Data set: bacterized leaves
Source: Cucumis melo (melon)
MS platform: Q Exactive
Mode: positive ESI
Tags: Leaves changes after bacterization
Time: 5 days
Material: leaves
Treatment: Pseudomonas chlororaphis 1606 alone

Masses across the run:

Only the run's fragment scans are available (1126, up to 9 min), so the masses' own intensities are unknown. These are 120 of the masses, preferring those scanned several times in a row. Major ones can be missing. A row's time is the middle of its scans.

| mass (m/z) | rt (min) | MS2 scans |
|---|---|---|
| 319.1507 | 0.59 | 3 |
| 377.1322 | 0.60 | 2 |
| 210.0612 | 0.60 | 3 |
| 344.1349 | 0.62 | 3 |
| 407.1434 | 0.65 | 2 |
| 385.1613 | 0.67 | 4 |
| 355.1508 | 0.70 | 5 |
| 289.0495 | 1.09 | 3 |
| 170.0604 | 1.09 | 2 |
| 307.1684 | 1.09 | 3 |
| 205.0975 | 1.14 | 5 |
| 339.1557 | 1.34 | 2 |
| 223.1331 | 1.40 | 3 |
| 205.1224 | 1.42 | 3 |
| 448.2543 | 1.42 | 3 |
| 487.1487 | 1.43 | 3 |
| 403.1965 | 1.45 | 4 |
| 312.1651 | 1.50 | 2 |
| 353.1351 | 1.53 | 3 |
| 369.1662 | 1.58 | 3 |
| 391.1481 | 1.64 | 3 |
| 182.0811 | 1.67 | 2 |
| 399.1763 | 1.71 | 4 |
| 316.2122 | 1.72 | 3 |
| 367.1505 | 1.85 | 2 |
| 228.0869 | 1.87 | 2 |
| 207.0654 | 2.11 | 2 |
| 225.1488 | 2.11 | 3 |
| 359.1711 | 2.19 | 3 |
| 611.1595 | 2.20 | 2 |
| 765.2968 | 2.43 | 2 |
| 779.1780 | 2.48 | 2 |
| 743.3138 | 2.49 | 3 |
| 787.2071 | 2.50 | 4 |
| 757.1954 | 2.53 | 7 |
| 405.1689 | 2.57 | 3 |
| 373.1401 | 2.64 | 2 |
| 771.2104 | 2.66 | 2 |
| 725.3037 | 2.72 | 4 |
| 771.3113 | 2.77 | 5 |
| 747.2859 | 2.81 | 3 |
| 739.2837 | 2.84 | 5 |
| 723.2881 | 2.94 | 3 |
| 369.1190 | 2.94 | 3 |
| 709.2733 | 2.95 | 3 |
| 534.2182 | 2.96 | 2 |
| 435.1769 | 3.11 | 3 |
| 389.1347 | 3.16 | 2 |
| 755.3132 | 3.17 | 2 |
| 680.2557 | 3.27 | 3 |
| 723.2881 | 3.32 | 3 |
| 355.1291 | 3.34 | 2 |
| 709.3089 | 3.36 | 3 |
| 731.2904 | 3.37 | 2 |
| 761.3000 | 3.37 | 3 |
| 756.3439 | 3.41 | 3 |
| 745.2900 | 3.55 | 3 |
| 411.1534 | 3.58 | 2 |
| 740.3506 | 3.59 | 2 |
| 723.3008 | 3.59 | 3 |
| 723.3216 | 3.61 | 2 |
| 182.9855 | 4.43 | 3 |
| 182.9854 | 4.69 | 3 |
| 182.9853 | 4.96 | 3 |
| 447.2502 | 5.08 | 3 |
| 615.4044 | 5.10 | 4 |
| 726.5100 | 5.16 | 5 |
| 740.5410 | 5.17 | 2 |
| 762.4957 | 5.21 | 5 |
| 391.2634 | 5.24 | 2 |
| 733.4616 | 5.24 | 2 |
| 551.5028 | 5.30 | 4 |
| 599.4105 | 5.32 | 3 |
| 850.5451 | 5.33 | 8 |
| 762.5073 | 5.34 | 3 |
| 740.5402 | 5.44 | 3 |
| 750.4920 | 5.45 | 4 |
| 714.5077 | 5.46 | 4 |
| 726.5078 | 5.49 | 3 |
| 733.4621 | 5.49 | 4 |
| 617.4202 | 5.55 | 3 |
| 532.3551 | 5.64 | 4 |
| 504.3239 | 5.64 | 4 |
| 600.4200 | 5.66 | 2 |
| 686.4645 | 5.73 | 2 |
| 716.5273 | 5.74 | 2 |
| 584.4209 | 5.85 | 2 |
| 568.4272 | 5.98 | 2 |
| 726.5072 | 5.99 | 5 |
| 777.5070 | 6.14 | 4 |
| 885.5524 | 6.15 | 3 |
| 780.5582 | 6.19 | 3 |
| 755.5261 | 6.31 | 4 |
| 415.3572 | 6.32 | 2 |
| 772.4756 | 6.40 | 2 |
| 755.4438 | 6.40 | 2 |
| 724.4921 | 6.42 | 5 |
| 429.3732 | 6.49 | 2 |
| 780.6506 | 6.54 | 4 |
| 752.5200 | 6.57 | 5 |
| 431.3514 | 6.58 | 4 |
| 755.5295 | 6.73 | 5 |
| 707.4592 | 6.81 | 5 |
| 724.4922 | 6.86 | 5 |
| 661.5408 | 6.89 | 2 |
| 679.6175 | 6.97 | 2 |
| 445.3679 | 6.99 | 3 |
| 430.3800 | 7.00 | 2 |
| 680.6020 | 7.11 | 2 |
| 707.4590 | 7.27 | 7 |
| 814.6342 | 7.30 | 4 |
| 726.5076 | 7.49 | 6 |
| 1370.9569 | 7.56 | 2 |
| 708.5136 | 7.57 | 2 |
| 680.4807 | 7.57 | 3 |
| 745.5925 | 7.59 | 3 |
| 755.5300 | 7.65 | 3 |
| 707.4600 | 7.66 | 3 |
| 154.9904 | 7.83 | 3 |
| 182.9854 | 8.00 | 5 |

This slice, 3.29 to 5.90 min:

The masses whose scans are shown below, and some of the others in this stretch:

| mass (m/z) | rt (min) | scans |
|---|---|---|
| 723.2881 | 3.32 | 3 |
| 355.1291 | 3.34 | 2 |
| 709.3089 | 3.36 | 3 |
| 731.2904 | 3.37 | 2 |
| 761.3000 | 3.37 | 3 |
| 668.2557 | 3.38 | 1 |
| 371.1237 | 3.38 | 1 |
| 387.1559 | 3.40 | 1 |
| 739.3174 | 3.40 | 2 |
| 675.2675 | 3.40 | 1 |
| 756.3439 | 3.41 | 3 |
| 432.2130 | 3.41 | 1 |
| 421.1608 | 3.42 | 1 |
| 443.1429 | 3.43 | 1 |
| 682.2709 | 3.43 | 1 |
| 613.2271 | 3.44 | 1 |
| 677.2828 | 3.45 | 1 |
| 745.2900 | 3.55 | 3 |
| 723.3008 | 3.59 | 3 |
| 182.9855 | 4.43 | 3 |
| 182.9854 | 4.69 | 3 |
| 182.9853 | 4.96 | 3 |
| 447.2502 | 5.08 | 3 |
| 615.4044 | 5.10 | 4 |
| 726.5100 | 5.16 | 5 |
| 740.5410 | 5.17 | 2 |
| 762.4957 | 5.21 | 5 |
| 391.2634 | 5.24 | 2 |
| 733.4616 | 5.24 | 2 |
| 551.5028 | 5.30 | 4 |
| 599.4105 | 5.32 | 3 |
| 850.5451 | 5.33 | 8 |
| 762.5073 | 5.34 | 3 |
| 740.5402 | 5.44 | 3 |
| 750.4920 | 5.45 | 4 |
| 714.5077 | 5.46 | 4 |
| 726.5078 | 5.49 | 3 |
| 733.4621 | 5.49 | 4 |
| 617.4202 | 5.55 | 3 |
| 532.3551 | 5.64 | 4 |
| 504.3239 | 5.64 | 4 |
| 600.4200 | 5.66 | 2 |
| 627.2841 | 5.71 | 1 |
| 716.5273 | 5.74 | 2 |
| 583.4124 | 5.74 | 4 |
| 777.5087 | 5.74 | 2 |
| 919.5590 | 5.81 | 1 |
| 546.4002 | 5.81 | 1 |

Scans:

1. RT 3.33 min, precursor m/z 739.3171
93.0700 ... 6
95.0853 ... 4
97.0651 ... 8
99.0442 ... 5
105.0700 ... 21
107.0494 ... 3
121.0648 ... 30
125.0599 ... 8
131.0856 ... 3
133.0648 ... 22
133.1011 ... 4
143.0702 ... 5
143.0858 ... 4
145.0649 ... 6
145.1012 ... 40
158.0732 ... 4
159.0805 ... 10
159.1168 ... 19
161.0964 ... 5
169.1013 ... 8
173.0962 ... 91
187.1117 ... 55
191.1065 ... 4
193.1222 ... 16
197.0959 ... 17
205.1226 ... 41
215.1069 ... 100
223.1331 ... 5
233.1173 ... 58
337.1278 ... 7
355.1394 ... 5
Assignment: Ion formula probably C36H51O16+. Another ion of the same compound would help confirm this.
Peak assignments: 93.0700: C7H9+ | 97.0651: C6H9O+ | 99.0442: C5H7O2+ | 105.0700: C8H9+ | 121.0648: C8H9O+ | 125.0599: C7H9O2+ | 133.0648: C9H9O+ | 133.1011: C10H13+ | 143.0702: C7H11O3+ | 143.0858: C11H11+ | 145.0649: C10H9O+ | 145.1012: C11H13+ | 159.0805: C11H11O+ | 159.1168: C12H15+ | 161.0964: C11H13O+ | 169.1013: C13H13+ | 173.0962: C12H13O+ | 187.1117: C13H15O+ | 191.1065: C12H15O2+ | 193.1222: C12H17O2+ | 197.0959: C14H13O+ | 205.1226: C13H17O2+ | 215.1069: C14H15O2+ | 223.1331: C13H19O3+ | 233.1173: C14H17O3+ | 337.1278: C17H21O7+ | 355.1394: C17H23O8+

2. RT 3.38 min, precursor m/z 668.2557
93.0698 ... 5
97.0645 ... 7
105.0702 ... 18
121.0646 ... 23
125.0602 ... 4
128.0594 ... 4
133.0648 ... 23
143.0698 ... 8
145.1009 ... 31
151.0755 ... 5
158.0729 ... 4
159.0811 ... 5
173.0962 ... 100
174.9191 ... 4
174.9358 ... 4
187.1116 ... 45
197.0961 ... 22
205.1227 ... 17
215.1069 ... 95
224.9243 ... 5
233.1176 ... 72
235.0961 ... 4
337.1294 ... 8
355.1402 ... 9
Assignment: C31H42NO15+; most likely C31H38O15 as [M+NH4]+. No structure assigned.
Peak assignments: 93.0698: C7H9+ | 97.0645: C6H9O+ | 105.0702: C8H9+ | 121.0646: C8H9O+ | 133.0648: C9H9O+ | 143.0698: C7H11O3+ | 145.1009: C11H13+ | 151.0755: C9H11O2+ | 159.0811: C11H11O+ | 173.0962: C12H13O+ | 187.1116: C13H15O+ | 197.0961: C14H13O+ | 205.1227: C13H17O2+ | 215.1069: C14H15O2+ | 233.1176: C14H17O3+ | 235.0961: C13H15O4+ | 337.1294: C17H21O7+ | 355.1402: C17H23O8+

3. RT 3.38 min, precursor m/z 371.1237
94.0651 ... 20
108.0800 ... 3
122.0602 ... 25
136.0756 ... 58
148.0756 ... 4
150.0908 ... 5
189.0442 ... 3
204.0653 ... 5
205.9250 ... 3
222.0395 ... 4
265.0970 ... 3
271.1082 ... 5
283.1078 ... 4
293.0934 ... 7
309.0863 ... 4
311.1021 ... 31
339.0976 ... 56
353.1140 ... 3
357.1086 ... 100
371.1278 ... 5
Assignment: Ion formula probably C19H19N2O6+.
Peak assignments: 94.0651: C6H8N+ | 122.0602: C7H8NO+ | 136.0756: C8H10NO+ | 148.0756: C9H10NO+ | 150.0908: C9H12NO+ | 204.0653: C11H10NO3+ | 271.1082: C15H15N2O3+ | 293.0934: C17H13N2O3+ | 311.1021: C17H15N2O4+ | 339.0976: C18H15N2O5+ | 357.1086: C18H17N2O6+ | 371.1278: C19H19N2O6+ precursor

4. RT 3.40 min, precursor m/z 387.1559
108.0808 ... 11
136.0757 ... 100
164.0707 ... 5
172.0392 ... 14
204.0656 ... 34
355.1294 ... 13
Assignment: C20H23N2O6+; most likely C20H22N2O6 as [M+H]+. No structure assigned. Another ion of the same compound would help confirm this.
Peak assignments: 108.0808: C7H10N+ | 136.0757: C8H10NO+ | 164.0707: C9H10NO2+ | 172.0392: C10H6NO2+ | 204.0656: C11H10NO3+ | 355.1294: C19H19N2O5+

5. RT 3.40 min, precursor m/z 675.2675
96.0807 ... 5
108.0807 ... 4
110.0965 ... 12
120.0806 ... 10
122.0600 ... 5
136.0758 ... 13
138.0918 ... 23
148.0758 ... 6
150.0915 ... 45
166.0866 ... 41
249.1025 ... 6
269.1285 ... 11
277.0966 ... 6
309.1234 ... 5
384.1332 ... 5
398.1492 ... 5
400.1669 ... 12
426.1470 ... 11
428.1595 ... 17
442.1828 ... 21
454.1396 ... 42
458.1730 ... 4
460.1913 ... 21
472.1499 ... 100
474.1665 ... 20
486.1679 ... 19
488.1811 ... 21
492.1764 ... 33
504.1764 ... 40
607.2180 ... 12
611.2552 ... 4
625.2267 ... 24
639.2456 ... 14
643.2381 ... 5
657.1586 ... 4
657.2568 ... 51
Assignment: C35H39N4O10+; most likely C35H38N4O10 as [M+H]+. No structure assigned. Class: Tetrapyrroles and derivatives.
Peak assignments: 96.0807: C6H10N+ | 108.0807: C7H10N+ | 110.0965: C7H12N+ | 120.0806: C8H10N+ | 122.0600: C7H8NO+ | 136.0758: C8H10NO+ | 138.0918: C8H12NO+ | 148.0758: C9H10NO+ | 150.0915: C9H12NO+ | 166.0866: C9H12NO2+ | 249.1025: C16H13N2O+ | 269.1285: C16H17N2O2+ | 277.0966: C17H13N2O2+ | 309.1234: C18H17N2O3+ | 384.1332: C23H18N3O3+ | 398.1492: C24H20N3O3+ | 400.1669: C24H22N3O3+ | 428.1595: C25H22N3O4+ | 442.1828: C19H28N3O9+ | 454.1396: C26H20N3O5+ | 472.1499: C26H22N3O6+ | 474.1665: C26H24N3O6+ | 488.1811: C27H26N3O6+ | 492.1764: C26H26N3O7+ | 504.1764: C27H26N3O7+ | 607.2180: C34H31N4O7+ | 625.2267: C34H33N4O8+ | 639.2456: C35H35N4O8+ | 643.2381: C34H35N4O9+ | 657.2568: C35H37N4O9+

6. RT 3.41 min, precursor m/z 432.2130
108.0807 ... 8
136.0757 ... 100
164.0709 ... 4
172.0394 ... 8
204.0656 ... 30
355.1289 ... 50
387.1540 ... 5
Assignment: Tentative formulas, best first: C22H30N3O6+, score 0.77. Top candidate: [M+H]+ of C22H29N3O6. Assuming C22H30N3O6+: peaks explained: 387.1540 C20H23N2O6+, 355.1289 C19H19N2O5+, 204.0656 C11H10NO3+, 172.0394 C10H6NO2+, 136.0757 C8H10NO+, 108.0807 C7H10N+.

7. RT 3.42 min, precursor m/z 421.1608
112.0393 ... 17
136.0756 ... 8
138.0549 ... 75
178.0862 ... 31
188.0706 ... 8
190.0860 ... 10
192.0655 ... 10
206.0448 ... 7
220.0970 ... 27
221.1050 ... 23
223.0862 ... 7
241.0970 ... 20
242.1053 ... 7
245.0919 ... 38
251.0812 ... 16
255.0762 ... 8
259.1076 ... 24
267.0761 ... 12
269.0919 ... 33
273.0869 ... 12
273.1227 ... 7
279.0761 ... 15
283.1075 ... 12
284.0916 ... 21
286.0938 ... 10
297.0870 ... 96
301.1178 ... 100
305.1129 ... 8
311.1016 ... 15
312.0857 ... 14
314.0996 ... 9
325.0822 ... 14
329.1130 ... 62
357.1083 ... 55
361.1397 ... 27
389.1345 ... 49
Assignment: Likely metal adduct ion.

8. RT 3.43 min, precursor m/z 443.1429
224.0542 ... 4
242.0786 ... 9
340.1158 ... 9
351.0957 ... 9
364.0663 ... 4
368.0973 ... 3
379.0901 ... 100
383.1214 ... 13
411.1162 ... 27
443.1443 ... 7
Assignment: Tentative formulas, best first: C20H24N2NaO8+, score 0.15. Losses from the precursor: CH4O to 411.1162, C2H4O2 to 383.1214.

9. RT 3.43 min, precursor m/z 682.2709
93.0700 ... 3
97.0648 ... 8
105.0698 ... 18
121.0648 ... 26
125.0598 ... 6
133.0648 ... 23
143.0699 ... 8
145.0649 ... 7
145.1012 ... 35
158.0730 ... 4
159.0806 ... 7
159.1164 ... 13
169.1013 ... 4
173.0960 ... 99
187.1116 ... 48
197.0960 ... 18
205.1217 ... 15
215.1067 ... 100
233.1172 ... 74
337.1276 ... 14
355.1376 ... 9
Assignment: Tentative formulas, best first: C32H44NO15+, score 0.76. Top candidate: [M+NH4]+ of C32H40O15. Assuming C32H44NO15+: fragments: 355.1376 C17H23O8+, 337.1276 C17H21O7+, 233.1172 C14H17O3+, 215.1067 C14H15O2+, 205.1217 C13H17O2+, 197.0960 C14H13O+, 187.1116 C13H15O+, 173.0960 C12H13O+, 159.1164 C12H15+, 159.0806 C11H11O+, 145.1012 C11H13+, 145.0649 C10H9O+, 143.0699 C7H11O3+, 133.0648 C9H9O+, 125.0598 C7H9O2+, 121.0648 C8H9O+, 105.0698 C8H9+, 97.0648 C6H9O+.

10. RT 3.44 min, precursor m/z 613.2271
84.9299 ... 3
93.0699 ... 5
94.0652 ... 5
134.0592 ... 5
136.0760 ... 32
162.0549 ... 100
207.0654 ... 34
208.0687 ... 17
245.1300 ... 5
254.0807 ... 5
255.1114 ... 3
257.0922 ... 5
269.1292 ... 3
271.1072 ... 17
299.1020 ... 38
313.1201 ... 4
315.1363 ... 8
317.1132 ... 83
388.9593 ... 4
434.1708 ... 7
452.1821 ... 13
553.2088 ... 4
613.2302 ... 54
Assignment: Low-mass fragments fit 136.0760 C8H10NO+, 94.0652 C6H8N+.

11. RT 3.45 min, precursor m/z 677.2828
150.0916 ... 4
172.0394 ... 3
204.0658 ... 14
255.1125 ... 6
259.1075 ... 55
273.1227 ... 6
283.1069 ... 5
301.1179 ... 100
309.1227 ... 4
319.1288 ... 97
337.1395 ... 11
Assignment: Ion formula probably C35H41N4O10+. A better scan would help confirm this.
Peak assignments: 204.0658: C11H10NO3+ | 255.1125: C15H15N2O2+ | 259.1075: C14H15N2O3+ | 273.1227: C15H17N2O3+ | 283.1069: C16H15N2O3+ | 301.1179: C16H17N2O4+ | 319.1288: C16H19N2O5+ | 337.1395: C16H21N2O6+

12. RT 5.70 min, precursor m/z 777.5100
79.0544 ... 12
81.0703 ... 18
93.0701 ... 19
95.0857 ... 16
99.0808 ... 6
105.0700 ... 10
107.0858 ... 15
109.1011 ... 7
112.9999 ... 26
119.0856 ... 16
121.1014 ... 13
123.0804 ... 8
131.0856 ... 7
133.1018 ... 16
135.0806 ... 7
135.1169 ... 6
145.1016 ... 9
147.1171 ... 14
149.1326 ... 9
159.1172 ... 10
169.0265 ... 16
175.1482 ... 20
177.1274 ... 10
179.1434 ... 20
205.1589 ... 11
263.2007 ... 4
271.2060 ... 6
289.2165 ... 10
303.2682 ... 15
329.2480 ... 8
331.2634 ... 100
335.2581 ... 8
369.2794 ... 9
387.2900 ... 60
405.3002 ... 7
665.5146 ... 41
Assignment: Low-mass fragments fit 159.1172 C12H15+, 149.1326 C11H17+, 147.1171 C11H15+, 145.1016 C11H13+, 135.1169 C10H15+, 135.0806 C9H11O+, 133.1018 C10H13+, 131.0856 C10H11+, 123.0804 C8H11O+, 121.1014 C9H13+, 119.0856 C9H11+, 109.1011 C8H13+, 107.0858 C8H11+, 105.0700 C8H9+, 99.0808 C6H11O+, 95.0857 C7H11+, 93.0701 C7H9+, 81.0703 C6H9+, 79.0544 C6H7+.

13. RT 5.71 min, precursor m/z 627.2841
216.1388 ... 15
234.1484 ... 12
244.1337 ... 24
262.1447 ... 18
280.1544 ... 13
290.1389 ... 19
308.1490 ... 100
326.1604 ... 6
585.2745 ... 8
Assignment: Ion formula probably C35H39N4O7+. A better scan would help confirm this.
Peak assignments: 216.1388: C14H18NO+ | 234.1484: C14H20NO2+ | 244.1337: C15H18NO2+ | 262.1447: C15H20NO3+ | 280.1544: C15H22NO4+ | 290.1389: C16H20NO4+ | 308.1490: C16H22NO5+ | 326.1604: C16H24NO6+
Chance of each structure for C35H38N4O7 [M+H]+: CCC1c2cc3[nH]c4c(c3C)C(=O)C(O)(C(=O)OC)c4c3nc(cc4[nH]c(cc(n2)C1C)c(C(C)=O)c4C)C(C)C3CCC(=O)O 20% | not listed 80%

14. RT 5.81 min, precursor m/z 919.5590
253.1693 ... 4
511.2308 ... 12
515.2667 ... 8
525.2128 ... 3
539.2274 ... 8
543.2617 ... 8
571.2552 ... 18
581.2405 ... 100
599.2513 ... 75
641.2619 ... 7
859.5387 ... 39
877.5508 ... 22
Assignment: Ion formula probably C55H75N4O8+.
Peak assignments: 515.2667: C30H35N4O4+ | 539.2274: C31H31N4O5+ | 543.2617: C31H35N4O5+ | 571.2552: C32H35N4O6+ | 581.2405: C33H33N4O6+ | 599.2513: C33H35N4O7+ | 641.2619: C35H37N4O8+ | 859.5387: C53H71N4O6+ | 877.5508: C53H73N4O7+

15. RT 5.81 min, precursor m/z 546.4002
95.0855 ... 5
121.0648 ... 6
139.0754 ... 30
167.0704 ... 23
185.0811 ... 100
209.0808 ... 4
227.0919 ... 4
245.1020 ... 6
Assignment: Tentative formulas, best first: C29H56NO8+, score 0.83. Assuming C29H56NO8+: assigned product ions: 245.1020 C11H17O6+, 185.0811 C9H13O4+, 167.0704 C9H11O3+, 139.0754 C8H11O2+, 121.0648 C8H9O+, 95.0855 C7H11+.

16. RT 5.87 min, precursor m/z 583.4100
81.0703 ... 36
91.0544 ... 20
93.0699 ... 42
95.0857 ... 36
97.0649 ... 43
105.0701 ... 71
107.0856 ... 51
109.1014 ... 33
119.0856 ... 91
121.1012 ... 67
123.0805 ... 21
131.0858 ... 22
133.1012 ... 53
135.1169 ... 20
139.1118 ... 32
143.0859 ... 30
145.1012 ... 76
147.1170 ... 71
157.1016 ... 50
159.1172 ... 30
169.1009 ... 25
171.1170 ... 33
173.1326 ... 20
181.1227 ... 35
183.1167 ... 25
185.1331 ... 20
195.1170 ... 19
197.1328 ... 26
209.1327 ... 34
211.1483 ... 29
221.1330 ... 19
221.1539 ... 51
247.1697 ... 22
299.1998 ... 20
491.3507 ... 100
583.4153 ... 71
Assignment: Low-mass fragments fit 173.1326 C13H17+, 171.1170 C13H15+, 169.1009 C13H13+, 159.1172 C12H15+, 157.1016 C12H13+, 147.1170 C11H15+, 145.1012 C11H13+, 143.0859 C11H11+, 139.1118 C9H15O+, 135.1169 C10H15+, 133.1012 C10H13+, 131.0858 C10H11+, 123.0805 C8H11O+, 121.1012 C9H13+, 119.0856 C9H11+, 109.1014 C8H13+, 107.0856 C8H11+, 105.0701 C8H9+, 97.0649 C6H9O+, 95.0857 C7H11+, 93.0699 C7H9+, 91.0544 C7H7+, 81.0703 C6H9+.

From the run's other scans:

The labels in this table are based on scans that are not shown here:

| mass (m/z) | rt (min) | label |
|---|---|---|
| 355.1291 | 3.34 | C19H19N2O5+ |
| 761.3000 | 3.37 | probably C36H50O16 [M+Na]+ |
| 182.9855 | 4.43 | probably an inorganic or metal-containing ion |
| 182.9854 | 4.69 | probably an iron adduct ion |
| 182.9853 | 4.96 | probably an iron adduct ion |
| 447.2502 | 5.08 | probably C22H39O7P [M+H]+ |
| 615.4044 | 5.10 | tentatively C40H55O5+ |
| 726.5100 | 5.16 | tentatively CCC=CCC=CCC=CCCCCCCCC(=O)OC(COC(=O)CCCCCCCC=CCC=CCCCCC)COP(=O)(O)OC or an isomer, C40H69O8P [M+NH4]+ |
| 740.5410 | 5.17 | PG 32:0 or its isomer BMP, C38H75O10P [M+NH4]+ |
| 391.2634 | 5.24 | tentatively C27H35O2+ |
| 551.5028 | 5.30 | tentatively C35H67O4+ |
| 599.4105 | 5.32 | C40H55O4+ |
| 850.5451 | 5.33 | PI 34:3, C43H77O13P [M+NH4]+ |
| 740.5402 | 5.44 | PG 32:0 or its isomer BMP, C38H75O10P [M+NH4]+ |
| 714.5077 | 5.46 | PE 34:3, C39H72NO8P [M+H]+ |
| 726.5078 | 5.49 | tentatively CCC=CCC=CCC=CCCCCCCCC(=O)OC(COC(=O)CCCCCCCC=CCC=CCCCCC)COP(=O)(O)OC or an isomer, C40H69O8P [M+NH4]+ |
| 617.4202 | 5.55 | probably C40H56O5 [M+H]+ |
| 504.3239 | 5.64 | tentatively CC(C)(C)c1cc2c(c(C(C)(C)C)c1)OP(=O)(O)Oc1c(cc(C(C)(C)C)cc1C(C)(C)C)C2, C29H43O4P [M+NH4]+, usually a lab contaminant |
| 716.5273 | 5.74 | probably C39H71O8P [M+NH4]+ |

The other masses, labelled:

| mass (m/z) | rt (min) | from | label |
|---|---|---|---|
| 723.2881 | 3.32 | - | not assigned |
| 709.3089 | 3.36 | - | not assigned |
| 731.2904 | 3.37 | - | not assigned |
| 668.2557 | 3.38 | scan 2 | probably C31H38O15 [M+NH4]+ |
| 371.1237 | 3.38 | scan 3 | tentatively C19H19N2O6+ |
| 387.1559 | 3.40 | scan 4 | probably C20H22N2O6 [M+H]+ |
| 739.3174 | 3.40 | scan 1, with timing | probably [M+H]+ of the molecule that gives 761.3000 (C36H50O16) |
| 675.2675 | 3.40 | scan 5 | probably C35H38N4O10 [M+H]+ |
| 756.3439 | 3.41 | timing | probably [M+NH4]+ of the molecule that gives 761.3000 (C36H50O16) |
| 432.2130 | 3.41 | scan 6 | not assigned |
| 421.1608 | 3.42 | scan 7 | probably a metal adduct ion |
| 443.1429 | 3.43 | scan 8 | not assigned |
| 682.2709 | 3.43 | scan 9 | not assigned |
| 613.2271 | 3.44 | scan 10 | not assigned |
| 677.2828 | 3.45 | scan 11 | tentatively C35H41N4O10+ |
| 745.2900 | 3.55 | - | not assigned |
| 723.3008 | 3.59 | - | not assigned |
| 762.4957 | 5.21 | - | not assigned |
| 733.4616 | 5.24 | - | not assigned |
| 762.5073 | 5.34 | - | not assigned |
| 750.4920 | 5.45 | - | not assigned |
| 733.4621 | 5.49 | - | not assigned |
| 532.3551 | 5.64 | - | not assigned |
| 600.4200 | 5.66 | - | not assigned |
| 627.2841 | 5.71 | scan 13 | tentatively C35H39N4O7+ |
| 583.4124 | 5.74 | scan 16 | not assigned |
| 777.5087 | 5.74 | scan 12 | not assigned |
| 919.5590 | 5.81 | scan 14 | tentatively C55H75N4O8+ |
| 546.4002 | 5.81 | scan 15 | not assigned |

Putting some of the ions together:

- At 3.37 min, 3 masses probably come from one molecule, C36H50O16: 761.3000 [M+Na]+, 739.3174 [M+H]+ and 756.3439 [M+NH4]+.